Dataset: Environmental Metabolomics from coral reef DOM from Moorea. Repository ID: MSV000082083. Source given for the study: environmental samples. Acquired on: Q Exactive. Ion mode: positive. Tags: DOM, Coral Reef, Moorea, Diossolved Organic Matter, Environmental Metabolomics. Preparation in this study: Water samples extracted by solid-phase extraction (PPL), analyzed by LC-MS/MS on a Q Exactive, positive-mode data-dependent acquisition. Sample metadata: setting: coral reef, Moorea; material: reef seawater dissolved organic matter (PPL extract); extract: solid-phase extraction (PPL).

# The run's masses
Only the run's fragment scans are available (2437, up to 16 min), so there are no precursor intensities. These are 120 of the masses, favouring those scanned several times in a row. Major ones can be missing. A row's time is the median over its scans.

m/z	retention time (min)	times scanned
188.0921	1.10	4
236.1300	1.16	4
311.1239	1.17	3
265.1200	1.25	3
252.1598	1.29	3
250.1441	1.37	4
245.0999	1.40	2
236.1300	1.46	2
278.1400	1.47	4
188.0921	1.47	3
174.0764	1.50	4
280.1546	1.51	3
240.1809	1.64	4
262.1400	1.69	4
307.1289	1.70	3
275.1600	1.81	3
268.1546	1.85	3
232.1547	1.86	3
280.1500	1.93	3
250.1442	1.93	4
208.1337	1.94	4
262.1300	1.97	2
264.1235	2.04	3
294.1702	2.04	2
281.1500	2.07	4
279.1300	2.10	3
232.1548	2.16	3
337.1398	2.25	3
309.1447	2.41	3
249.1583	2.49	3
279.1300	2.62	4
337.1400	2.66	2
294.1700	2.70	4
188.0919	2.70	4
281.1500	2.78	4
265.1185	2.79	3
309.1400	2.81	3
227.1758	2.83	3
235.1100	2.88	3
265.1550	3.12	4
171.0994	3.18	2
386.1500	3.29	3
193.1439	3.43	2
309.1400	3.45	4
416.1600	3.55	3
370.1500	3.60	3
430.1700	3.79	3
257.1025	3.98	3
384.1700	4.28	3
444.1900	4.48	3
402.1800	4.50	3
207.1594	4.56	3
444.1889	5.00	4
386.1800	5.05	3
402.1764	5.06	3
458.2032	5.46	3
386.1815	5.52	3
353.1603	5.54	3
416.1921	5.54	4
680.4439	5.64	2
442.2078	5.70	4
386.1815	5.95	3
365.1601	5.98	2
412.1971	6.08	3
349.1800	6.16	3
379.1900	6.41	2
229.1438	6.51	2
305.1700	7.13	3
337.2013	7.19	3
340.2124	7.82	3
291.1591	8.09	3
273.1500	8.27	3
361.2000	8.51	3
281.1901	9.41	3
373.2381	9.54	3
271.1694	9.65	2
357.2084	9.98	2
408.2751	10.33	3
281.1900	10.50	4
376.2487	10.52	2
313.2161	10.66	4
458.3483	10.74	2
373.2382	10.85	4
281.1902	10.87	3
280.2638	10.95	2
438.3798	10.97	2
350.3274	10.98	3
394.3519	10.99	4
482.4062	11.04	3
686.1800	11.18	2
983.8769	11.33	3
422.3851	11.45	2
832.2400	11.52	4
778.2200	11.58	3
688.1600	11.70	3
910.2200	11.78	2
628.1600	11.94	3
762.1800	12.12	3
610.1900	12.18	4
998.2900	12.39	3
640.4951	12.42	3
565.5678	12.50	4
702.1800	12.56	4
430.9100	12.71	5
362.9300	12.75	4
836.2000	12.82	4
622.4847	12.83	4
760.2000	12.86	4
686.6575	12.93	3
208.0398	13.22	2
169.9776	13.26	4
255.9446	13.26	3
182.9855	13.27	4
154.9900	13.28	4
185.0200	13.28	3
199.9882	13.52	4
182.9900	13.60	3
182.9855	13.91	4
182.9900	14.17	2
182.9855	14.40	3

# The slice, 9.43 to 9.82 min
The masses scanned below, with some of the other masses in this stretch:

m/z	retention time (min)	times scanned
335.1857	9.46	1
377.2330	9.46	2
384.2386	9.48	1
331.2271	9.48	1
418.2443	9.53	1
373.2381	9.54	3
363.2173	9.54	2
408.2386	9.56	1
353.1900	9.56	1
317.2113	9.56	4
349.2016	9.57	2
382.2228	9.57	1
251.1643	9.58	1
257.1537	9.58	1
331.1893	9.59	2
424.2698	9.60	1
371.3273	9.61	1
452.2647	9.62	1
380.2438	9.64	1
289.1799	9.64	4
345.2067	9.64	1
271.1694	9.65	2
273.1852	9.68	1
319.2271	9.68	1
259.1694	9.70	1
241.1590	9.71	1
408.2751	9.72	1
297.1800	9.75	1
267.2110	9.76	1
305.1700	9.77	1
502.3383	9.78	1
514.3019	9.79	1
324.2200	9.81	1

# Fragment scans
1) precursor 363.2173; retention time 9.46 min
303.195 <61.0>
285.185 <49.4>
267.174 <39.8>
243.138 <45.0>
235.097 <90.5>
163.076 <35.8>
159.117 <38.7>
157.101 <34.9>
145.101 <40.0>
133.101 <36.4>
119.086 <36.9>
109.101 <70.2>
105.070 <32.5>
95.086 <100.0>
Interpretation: Ion formula C21H31O5+; adduct and structure open.
Fragment ions:
- m/z 303.195 C19H27O3+ (C2H4O2 lost)
- m/z 285.185 C19H25O2+ (C2H6O3 lost)
- m/z 267.174 C19H23O+
- m/z 243.138 C16H19O2+
- m/z 235.097 C13H15O4+
- m/z 163.076 C10H11O2+
- m/z 159.117 C12H15+
- m/z 157.101 C12H13+
- m/z 133.101 C10H13+
- m/z 119.086 C9H11+
- m/z 109.101 C8H13+
- m/z 105.070 C8H9+
- m/z 95.086 C7H11+

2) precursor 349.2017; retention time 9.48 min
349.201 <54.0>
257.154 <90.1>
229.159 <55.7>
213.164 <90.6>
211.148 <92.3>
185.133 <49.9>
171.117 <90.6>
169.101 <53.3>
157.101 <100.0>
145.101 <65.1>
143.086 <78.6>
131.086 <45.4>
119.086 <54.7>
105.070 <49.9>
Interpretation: Ion formula C20H29O5+; adduct and structure open.
Fragment ions:
- m/z 349.201 precursor
- m/z 257.154 C17H21O2+ (C3H8O3 lost)
- m/z 229.159 C16H21O+
- m/z 213.164 C16H21+
- m/z 211.148 C16H19+
- m/z 185.133 C14H17+
- m/z 171.117 C13H15+
- m/z 169.101 C13H13+
- m/z 157.101 C12H13+
- m/z 143.086 C11H11+
- m/z 131.086 C10H11+
- m/z 119.086 C9H11+
- m/z 105.070 C8H9+

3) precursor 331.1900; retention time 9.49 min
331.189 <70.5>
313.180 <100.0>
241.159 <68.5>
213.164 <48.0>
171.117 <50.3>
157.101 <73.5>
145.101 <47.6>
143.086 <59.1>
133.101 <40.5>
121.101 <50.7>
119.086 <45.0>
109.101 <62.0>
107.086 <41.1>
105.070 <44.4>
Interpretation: Best ion formula, uncertain: C20H27O4+.
Fragment ions:
- m/z 331.189 precursor
- m/z 313.180 C20H25O3+ (H2O lost)
- m/z 241.159 C17H21O+ (C3H6O3 lost)
- m/z 213.164 C16H21+
- m/z 171.117 C13H15+
- m/z 157.101 C12H13+
- m/z 143.086 C11H11+
- m/z 133.101 C10H13+
- m/z 121.101 C9H13+
- m/z 119.086 C9H11+
- m/z 109.101 C8H13+
- m/z 107.086 C8H11+
- m/z 105.070 C8H9+

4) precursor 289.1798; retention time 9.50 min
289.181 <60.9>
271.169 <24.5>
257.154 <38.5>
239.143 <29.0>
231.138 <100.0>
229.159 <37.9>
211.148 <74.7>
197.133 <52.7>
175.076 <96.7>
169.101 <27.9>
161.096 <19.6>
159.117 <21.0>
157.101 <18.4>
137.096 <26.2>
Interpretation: Ion formula C18H25O3+; adduct and structure open.
Fragment ions:
- m/z 289.181 precursor
- m/z 271.169 C18H23O2+ (H2O lost)
- m/z 257.154 C17H21O2+ (CH4O lost)
- m/z 239.143 C17H19O+
- m/z 231.138 C15H19O2+ (C3H6O lost)
- m/z 229.159 C16H21O+ (C2H4O2 lost)
- m/z 211.148 C16H19+ (C2H6O3 lost)
- m/z 197.133 C15H17+ (C3H8O3 lost)
- m/z 175.076 C11H11O2+
- m/z 169.101 C13H13+
- m/z 161.096 C11H13O+
- m/z 159.117 C12H15+
- m/z 157.101 C12H13+
- m/z 137.096 C9H13O+

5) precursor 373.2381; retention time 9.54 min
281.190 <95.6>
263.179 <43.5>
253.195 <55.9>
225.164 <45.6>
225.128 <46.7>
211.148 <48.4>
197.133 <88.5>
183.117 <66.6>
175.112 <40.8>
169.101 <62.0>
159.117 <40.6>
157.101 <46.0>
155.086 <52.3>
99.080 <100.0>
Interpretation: Ion formula C23H33O4+; adduct and structure open.
Fragment ions:
- m/z 281.190 C20H25O+ (C3H8O3 lost)
- m/z 263.179 C20H23+
- m/z 253.195 C19H25+
- m/z 225.164 C17H21+
- m/z 225.128 C16H17O+
- m/z 211.148 C16H19+
- m/z 197.133 C15H17+
- m/z 183.117 C14H15+
- m/z 175.112 C12H15O+
- m/z 169.101 C13H13+
- m/z 159.117 C12H15+
- m/z 157.101 C12H13+
- m/z 155.086 C12H11+
- m/z 99.080 C6H11O+

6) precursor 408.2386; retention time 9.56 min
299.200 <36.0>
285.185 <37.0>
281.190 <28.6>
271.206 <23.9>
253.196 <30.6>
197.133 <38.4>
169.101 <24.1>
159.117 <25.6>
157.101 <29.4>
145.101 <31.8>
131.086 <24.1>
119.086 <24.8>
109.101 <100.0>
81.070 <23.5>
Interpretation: Ion formula C22H34NO6+; adduct and structure open.
Fragment ions:
- m/z 299.200 C20H27O2+
- m/z 285.185 C19H25O2+
- m/z 281.190 C20H25O+
- m/z 271.206 C19H27O+
- m/z 253.196 C19H25+
- m/z 197.133 C15H17+
- m/z 169.101 C13H13+
- m/z 159.117 C12H15+
- m/z 157.101 C12H13+
- m/z 131.086 C10H11+
- m/z 119.086 C9H11+
- m/z 109.101 C8H13+
- m/z 81.070 C6H9+

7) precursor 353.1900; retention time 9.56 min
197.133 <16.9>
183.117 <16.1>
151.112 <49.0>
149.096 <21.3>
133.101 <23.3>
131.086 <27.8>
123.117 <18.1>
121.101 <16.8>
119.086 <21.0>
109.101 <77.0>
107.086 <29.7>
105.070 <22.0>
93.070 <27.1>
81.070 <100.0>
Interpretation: Tentative formulas, best first: C26H25O+ 0.82; C18H29N2O3S+ 0.18. Under C26H25O+: assigned product ions: 197.133 C15H17+, 183.117 C14H15+, 151.112 C10H15O+, 149.096 C10H13O+, 133.101 C10H13+, 131.086 C10H11+, 123.117 C9H15+, 121.101 C9H13+, 119.086 C9H11+, 109.101 C8H13+, 107.086 C8H11+, 105.070 C8H9+, 93.070 C7H9+, 81.070 C6H9+.

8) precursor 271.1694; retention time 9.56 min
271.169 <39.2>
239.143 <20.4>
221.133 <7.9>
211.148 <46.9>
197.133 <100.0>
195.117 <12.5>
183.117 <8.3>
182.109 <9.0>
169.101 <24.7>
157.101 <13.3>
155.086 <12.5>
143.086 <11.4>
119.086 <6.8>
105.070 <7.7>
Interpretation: Ion formula C18H23O2+; adduct and structure open.
Fragment ions:
- m/z 271.169 precursor
- m/z 239.143 C17H19O+ (CH4O lost)
- m/z 221.133 C17H17+
- m/z 211.148 C16H19+ (C2H4O2 lost)
- m/z 197.133 C15H17+ (C3H6O2 lost)
- m/z 195.117 C15H15+ (C3H8O2 lost)
- m/z 183.117 C14H15+ (C4H8O2 lost)
- m/z 169.101 C13H13+
- m/z 157.101 C12H13+
- m/z 155.086 C12H11+
- m/z 143.086 C11H11+
- m/z 119.086 C9H11+
- m/z 105.070 C8H9+

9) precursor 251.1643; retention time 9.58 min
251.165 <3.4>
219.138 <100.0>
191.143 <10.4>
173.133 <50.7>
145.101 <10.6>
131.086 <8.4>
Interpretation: C15H23O3+; most likely C15H22O3 as [M+H]+. No structure assigned.
Possible structures for C15H22O3 [M+H]+ (probability):
- C=C1C2CCC(C)(C)C1CCC(=O)C2C(=O)OC (0.06)
- 3-(2-adamantyl)-2-(methoxymethyl)prop-2-enoic acid, COCC(=CC1C2CC3CC(C2)CC1C3)C(=O)O (0.04)
- something else (0.90)
Fragment ions:
- m/z 251.165 precursor
- m/z 219.138 C14H19O2+ (CH4O lost)
- m/z 191.143 C13H19O+ (C2H4O2 lost)
- m/z 173.133 C13H17+ (C2H6O3 lost)
- m/z 131.086 C10H11+

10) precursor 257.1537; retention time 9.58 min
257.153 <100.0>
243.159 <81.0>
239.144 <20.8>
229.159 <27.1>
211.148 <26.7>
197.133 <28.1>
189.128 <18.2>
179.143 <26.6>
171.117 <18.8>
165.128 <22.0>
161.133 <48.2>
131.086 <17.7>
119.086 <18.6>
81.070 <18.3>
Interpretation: Ion formula C17H21O2+; adduct and structure open.
Fragment ions:
- m/z 257.153 precursor
- m/z 239.144 C17H19O+ (H2O lost)
- m/z 229.159 C16H21O+ (CO lost)
- m/z 211.148 C16H19+ (CH2O2 lost)
- m/z 197.133 C15H17+ (C2H4O2 lost)
- m/z 189.128 C13H17O+ (C4H4O lost)
- m/z 171.117 C13H15+ (C4H6O2 lost)
- m/z 165.128 C11H17O+ (C6H4O lost)
- m/z 161.133 C12H17+ (C5H4O2 lost)
- m/z 131.086 C10H11+
- m/z 119.086 C9H11+
- m/z 81.070 C6H9+

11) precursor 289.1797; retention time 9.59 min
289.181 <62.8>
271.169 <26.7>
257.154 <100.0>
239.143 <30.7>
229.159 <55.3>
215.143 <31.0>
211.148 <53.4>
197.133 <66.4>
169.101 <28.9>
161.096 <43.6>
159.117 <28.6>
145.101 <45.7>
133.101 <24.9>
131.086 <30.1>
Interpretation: Ion formula C18H25O3+; adduct and structure open.
Fragment ions:
- m/z 289.181 precursor
- m/z 271.169 C18H23O2+ (H2O lost)
- m/z 257.154 C17H21O2+ (CH4O lost)
- m/z 239.143 C17H19O+
- m/z 229.159 C16H21O+ (C2H4O2 lost)
- m/z 215.143 C15H19O+ (C3H6O2 lost)
- m/z 211.148 C16H19+ (C2H6O3 lost)
- m/z 197.133 C15H17+ (C3H8O3 lost)
- m/z 169.101 C13H13+
- m/z 161.096 C11H13O+
- m/z 159.117 C12H15+
- m/z 133.101 C10H13+
- m/z 131.086 C10H11+

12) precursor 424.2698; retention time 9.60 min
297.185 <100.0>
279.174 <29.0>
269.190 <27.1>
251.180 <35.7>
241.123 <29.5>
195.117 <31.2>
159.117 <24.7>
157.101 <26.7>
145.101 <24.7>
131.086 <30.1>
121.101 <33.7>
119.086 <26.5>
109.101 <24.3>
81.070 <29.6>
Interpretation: C23H38NO6+; most likely C23H34O6 as [M+NH4]+. No structure assigned.
Fragment ions:
- m/z 297.185 C20H25O2+
- m/z 279.174 C20H23O+
- m/z 195.117 C15H15+
- m/z 159.117 C12H15+
- m/z 157.101 C12H13+
- m/z 131.086 C10H11+
- m/z 121.101 C9H13+
- m/z 119.086 C9H11+
- m/z 109.101 C8H13+
- m/z 81.070 C6H9+

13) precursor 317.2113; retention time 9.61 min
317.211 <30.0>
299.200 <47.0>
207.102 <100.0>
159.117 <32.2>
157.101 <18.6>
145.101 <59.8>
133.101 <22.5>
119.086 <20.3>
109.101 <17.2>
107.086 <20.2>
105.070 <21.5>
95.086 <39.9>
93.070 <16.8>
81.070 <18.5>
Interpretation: Ion formula C20H29O3+; adduct and structure open.
Fragment ions:
- m/z 317.211 precursor
- m/z 299.200 C20H27O2+ (H2O lost)
- m/z 207.102 C12H15O3+
- m/z 159.117 C12H15+
- m/z 157.101 C12H13+
- m/z 133.101 C10H13+
- m/z 119.086 C9H11+
- m/z 109.101 C8H13+
- m/z 107.086 C8H11+
- m/z 105.070 C8H9+
- m/z 95.086 C7H11+
- m/z 93.070 C7H9+
- m/z 81.070 C6H9+

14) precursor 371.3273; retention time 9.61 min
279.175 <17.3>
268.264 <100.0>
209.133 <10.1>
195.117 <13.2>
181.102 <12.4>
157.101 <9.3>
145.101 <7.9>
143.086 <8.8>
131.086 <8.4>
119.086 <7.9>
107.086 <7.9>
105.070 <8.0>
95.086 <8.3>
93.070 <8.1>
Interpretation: Ion formula C21H43N2O3+; adduct and structure open.
Fragment ions:
- m/z 268.264 C17H34NO+
- m/z 157.101 C12H13+
- m/z 143.086 C11H11+
- m/z 131.086 C10H11+
- m/z 119.086 C9H11+
- m/z 107.086 C8H11+
- m/z 105.070 C8H9+
- m/z 95.086 C7H11+
- m/z 93.070 C7H9+

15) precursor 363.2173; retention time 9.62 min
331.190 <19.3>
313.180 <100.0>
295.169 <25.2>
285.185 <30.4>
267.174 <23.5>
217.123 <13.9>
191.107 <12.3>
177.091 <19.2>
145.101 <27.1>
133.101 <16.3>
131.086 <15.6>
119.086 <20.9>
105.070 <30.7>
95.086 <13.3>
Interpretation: C21H31O5+; most likely C21H30O5 as [M+H]+. No structure assigned.
Fragment ions:
- m/z 331.190 C20H27O4+ (CH4O lost)
- m/z 313.180 C20H25O3+
- m/z 295.169 C20H23O2+
- m/z 285.185 C19H25O2+ (C2H6O3 lost)
- m/z 267.174 C19H23O+
- m/z 217.123 C14H17O2+
- m/z 191.107 C12H15O2+
- m/z 177.091 C11H13O2+
- m/z 133.101 C10H13+
- m/z 131.086 C10H11+
- m/z 119.086 C9H11+
- m/z 105.070 C8H9+
- m/z 95.086 C7H11+

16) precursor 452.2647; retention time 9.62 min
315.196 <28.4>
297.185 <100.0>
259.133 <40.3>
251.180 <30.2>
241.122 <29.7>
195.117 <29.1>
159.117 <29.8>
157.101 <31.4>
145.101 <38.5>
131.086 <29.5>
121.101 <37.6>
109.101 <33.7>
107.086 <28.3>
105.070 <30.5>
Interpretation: C24H38NO7+; most likely C24H34O7 as [M+NH4]+. No structure assigned.
Fragment ions:
- m/z 315.196 C20H27O3+
- m/z 259.133 C16H19O3+
- m/z 241.122 C16H17O2+
- m/z 195.117 C15H15+
- m/z 159.117 C12H15+
- m/z 157.101 C12H13+
- m/z 131.086 C10H11+
- m/z 121.101 C9H13+
- m/z 109.101 C8H13+
- m/z 107.086 C8H11+
- m/z 105.070 C8H9+

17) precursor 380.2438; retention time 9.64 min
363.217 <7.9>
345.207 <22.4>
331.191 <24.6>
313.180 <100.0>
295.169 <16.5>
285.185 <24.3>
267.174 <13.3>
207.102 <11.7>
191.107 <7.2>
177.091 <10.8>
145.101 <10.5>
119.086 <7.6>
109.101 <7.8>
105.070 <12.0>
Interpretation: Ion formula C21H34NO5+; adduct and structure open.
Fragment ions:
- m/z 363.217 C21H31O5+ (NH3 lost)
- m/z 345.207 C21H29O4+ (H2O + NH3 lost)
- m/z 331.191 C20H27O4+
- m/z 313.180 C20H25O3+
- m/z 295.169 C20H23O2+
- m/z 285.185 C19H25O2+
- m/z 267.174 C19H23O+
- m/z 207.102 C12H15O3+
- m/z 191.107 C12H15O2+
- m/z 177.091 C11H13O2+
- m/z 119.086 C9H11+
- m/z 109.101 C8H13+
- m/z 105.070 C8H9+

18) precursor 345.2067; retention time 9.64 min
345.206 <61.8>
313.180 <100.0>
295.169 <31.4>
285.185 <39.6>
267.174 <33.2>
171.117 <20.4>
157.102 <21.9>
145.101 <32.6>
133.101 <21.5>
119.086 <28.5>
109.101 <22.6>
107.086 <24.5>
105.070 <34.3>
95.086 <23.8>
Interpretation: Ion formula C21H29O4+; adduct and structure open.
Fragment ions:
- m/z 345.206 precursor
- m/z 313.180 C20H25O3+ (CH4O lost)
- m/z 295.169 C20H23O2+
- m/z 285.185 C19H25O2+ (C2H4O2 lost)
- m/z 267.174 C19H23O+ (C2H6O3 lost)
- m/z 171.117 C13H15+
- m/z 157.102 C12H13+
- m/z 133.101 C10H13+
- m/z 119.086 C9H11+
- m/z 109.101 C8H13+
- m/z 107.086 C8H11+
- m/z 105.070 C8H9+
- m/z 95.086 C7H11+

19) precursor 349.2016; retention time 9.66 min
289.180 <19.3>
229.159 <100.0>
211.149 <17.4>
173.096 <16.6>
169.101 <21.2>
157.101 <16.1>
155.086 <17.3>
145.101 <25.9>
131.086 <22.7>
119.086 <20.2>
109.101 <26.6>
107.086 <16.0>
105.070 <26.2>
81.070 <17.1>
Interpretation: C20H29O5+; most likely C20H28O5 as [M+H]+. No structure assigned.
Fragment ions:
- m/z 289.180 C18H25O3+ (C2H4O2 lost)
- m/z 229.159 C16H21O+
- m/z 211.149 C16H19+
- m/z 173.096 C12H13O+
- m/z 169.101 C13H13+
- m/z 157.101 C12H13+
- m/z 155.086 C12H11+
- m/z 131.086 C10H11+
- m/z 119.086 C9H11+
- m/z 109.101 C8H13+
- m/z 107.086 C8H11+
- m/z 105.070 C8H9+
- m/z 81.070 C6H9+

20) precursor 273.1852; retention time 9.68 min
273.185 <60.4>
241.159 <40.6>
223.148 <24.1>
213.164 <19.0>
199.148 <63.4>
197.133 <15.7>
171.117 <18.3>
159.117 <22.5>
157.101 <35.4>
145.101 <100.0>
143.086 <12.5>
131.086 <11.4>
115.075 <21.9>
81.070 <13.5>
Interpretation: Ion formula C18H25O2+; adduct and structure open.
Fragment ions:
- m/z 273.185 precursor
- m/z 241.159 C17H21O+ (CH4O lost)
- m/z 223.148 C17H19+
- m/z 213.164 C16H21+ (C2H4O2 lost)
- m/z 199.148 C15H19+ (C3H6O2 lost)
- m/z 197.133 C15H17+ (C3H8O2 lost)
- m/z 171.117 C13H15+
- m/z 159.117 C12H15+
- m/z 157.101 C12H13+
- m/z 143.086 C11H11+
- m/z 131.086 C10H11+
- m/z 115.075 C6H11O2+
- m/z 81.070 C6H9+

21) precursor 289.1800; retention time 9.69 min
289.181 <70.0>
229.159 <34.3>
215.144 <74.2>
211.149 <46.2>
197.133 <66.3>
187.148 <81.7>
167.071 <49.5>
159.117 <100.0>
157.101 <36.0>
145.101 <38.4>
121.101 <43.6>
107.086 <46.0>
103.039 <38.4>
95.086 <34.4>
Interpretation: Ion formula C18H25O3+; adduct and structure open.
Fragment ions:
- m/z 289.181 precursor
- m/z 229.159 C16H21O+ (C2H4O2 lost)
- m/z 215.144 C15H19O+ (C3H6O2 lost)
- m/z 211.149 C16H19+ (C2H6O3 lost)
- m/z 197.133 C15H17+ (C3H8O3 lost)
- m/z 187.148 C14H19+
- m/z 167.071 C9H11O3+
- m/z 159.117 C12H15+
- m/z 157.101 C12H13+
- m/z 121.101 C9H13+
- m/z 107.086 C8H11+
- m/z 103.039 C4H7O3+
- m/z 95.086 C7H11+

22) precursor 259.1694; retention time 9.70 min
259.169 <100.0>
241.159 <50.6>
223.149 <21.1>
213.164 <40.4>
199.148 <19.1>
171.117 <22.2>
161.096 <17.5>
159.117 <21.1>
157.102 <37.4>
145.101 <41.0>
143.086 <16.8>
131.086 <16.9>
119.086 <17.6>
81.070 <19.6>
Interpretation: Ion formula C17H23O2+; adduct and structure open.
Fragment ions:
- m/z 259.169 precursor
- m/z 241.159 C17H21O+ (H2O lost)
- m/z 223.149 C17H19+ (2 H2O lost)
- m/z 213.164 C16H21+ (CH2O2 lost)
- m/z 199.148 C15H19+ (C2H4O2 lost)
- m/z 171.117 C13H15+ (C4H8O2 lost)
- m/z 161.096 C11H13O+ (C6H10O lost)
- m/z 159.117 C12H15+
- m/z 157.102 C12H13+
- m/z 143.086 C11H11+
- m/z 131.086 C10H11+
- m/z 119.086 C9H11+
- m/z 81.070 C6H9+

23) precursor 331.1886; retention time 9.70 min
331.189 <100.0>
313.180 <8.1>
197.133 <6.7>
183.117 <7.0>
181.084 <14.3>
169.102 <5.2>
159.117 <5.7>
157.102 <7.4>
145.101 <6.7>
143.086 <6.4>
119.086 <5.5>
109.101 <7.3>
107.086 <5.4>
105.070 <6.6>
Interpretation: Best ion formula, uncertain: C18H28NaO4+.
Fragment ions:
- m/z 331.189 precursor
- m/z 197.133 C15H17+
- m/z 181.084 C8H14NaO3+
- m/z 169.102 C13H13+
- m/z 159.117 C12H15+
- m/z 157.102 C12H13+
- m/z 143.086 C11H11+
- m/z 119.086 C9H11+
- m/z 109.101 C8H13+
- m/z 107.086 C8H11+
- m/z 105.070 C8H9+

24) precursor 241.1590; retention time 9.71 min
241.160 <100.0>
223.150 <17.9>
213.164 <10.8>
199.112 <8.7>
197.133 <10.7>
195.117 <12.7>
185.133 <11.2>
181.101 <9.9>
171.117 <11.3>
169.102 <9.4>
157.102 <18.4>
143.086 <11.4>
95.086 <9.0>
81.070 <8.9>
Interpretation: Ion formula C17H21O+; adduct and structure open.
Fragment ions:
- m/z 241.160 precursor
- m/z 213.164 C16H21+ (CO lost)
- m/z 199.112 C14H15O+ (C3H6 lost)
- m/z 197.133 C15H17+ (C2H4O lost)
- m/z 195.117 C15H15+ (C2H6O lost)
- m/z 185.133 C14H17+ (C3H4O lost)
- m/z 181.101 C14H13+ (C3H8O lost)
- m/z 171.117 C13H15+ (C4H6O lost)
- m/z 169.102 C13H13+ (C4H8O lost)
- m/z 157.102 C12H13+ (C5H8O lost)
- m/z 143.086 C11H11+ (C6H10O lost)
- m/z 95.086 C7H11+
- m/z 81.070 C6H9+

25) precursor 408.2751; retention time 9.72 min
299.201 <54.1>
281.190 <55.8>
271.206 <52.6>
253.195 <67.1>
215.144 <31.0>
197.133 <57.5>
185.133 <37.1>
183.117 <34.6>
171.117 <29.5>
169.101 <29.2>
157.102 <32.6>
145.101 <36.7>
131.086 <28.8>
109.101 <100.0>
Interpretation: Ion formula C23H38NO5+; adduct and structure open.
Fragment ions:
- m/z 299.201 C20H27O2+
- m/z 281.190 C20H25O+
- m/z 271.206 C19H27O+
- m/z 215.144 C15H19O+
- m/z 197.133 C15H17+
- m/z 185.133 C14H17+
- m/z 183.117 C14H15+
- m/z 171.117 C13H15+
- m/z 169.101 C13H13+
- m/z 157.102 C12H13+
- m/z 131.086 C10H11+
- m/z 109.101 C8H13+

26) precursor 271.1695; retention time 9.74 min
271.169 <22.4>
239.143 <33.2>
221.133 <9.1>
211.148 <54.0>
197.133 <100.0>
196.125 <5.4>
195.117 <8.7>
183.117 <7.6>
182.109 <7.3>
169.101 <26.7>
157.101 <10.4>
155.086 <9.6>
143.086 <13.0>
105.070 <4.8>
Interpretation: Ion formula C18H23O2+; adduct and structure open.
Fragment ions:
- m/z 271.169 precursor
- m/z 239.143 C17H19O+ (CH4O lost)
- m/z 221.133 C17H17+
- m/z 211.148 C16H19+ (C2H4O2 lost)
- m/z 197.133 C15H17+ (C3H6O2 lost)
- m/z 195.117 C15H15+ (C3H8O2 lost)
- m/z 183.117 C14H15+ (C4H8O2 lost)
- m/z 169.101 C13H13+
- m/z 157.101 C12H13+
- m/z 155.086 C12H11+
- m/z 143.086 C11H11+
- m/z 105.070 C8H9+

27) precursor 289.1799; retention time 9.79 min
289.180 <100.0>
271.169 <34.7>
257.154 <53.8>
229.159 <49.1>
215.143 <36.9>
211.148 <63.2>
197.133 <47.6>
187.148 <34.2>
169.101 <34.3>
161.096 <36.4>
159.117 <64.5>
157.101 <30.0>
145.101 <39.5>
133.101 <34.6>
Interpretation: Ion formula C18H25O3+; adduct and structure open.
Fragment ions:
- m/z 289.180 precursor
- m/z 271.169 C18H23O2+ (H2O lost)
- m/z 257.154 C17H21O2+ (CH4O lost)
- m/z 229.159 C16H21O+ (C2H4O2 lost)
- m/z 215.143 C15H19O+ (C3H6O2 lost)
- m/z 211.148 C16H19+ (C2H6O3 lost)
- m/z 197.133 C15H17+ (C3H8O3 lost)
- m/z 187.148 C14H19+
- m/z 169.101 C13H13+
- m/z 161.096 C11H13O+
- m/z 159.117 C12H15+
- m/z 157.101 C12H13+
- m/z 133.101 C10H13+

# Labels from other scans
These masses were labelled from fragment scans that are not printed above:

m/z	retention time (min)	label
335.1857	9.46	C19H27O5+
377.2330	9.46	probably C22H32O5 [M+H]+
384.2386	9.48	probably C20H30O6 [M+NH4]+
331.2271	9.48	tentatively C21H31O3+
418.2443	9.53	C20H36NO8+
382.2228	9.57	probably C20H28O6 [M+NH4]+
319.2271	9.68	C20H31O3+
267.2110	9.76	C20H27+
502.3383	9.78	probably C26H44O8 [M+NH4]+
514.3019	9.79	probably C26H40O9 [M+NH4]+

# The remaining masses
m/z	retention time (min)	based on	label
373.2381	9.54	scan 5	C23H33O4+
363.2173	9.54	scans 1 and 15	probably C21H30O5 [M+H]+
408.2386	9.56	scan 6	C22H34NO6+
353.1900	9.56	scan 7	unknown
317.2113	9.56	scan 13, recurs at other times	C20H29O3+ (perhaps background, or a peak's tail)
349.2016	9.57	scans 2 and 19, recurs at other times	probably C20H28O5 [M+H]+ (perhaps background, or a peak's tail)
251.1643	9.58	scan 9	probably C15H22O3 [M+H]+
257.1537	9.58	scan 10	C17H21O2+
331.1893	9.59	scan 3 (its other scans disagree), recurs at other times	tentatively C20H27O4+ (perhaps background, or a peak's tail)
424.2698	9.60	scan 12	probably C23H34O6 [M+NH4]+
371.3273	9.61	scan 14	C21H43N2O3+
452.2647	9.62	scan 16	probably C24H34O7 [M+NH4]+
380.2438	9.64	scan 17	C21H34NO5+
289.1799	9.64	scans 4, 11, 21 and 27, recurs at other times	C18H25O3+ (perhaps background, or a peak's tail)
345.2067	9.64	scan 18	C21H29O4+
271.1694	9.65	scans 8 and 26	C18H23O2+
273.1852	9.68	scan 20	C18H25O2+
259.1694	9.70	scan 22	C17H23O2+
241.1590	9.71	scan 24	C17H21O+
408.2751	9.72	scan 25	C23H38NO5+
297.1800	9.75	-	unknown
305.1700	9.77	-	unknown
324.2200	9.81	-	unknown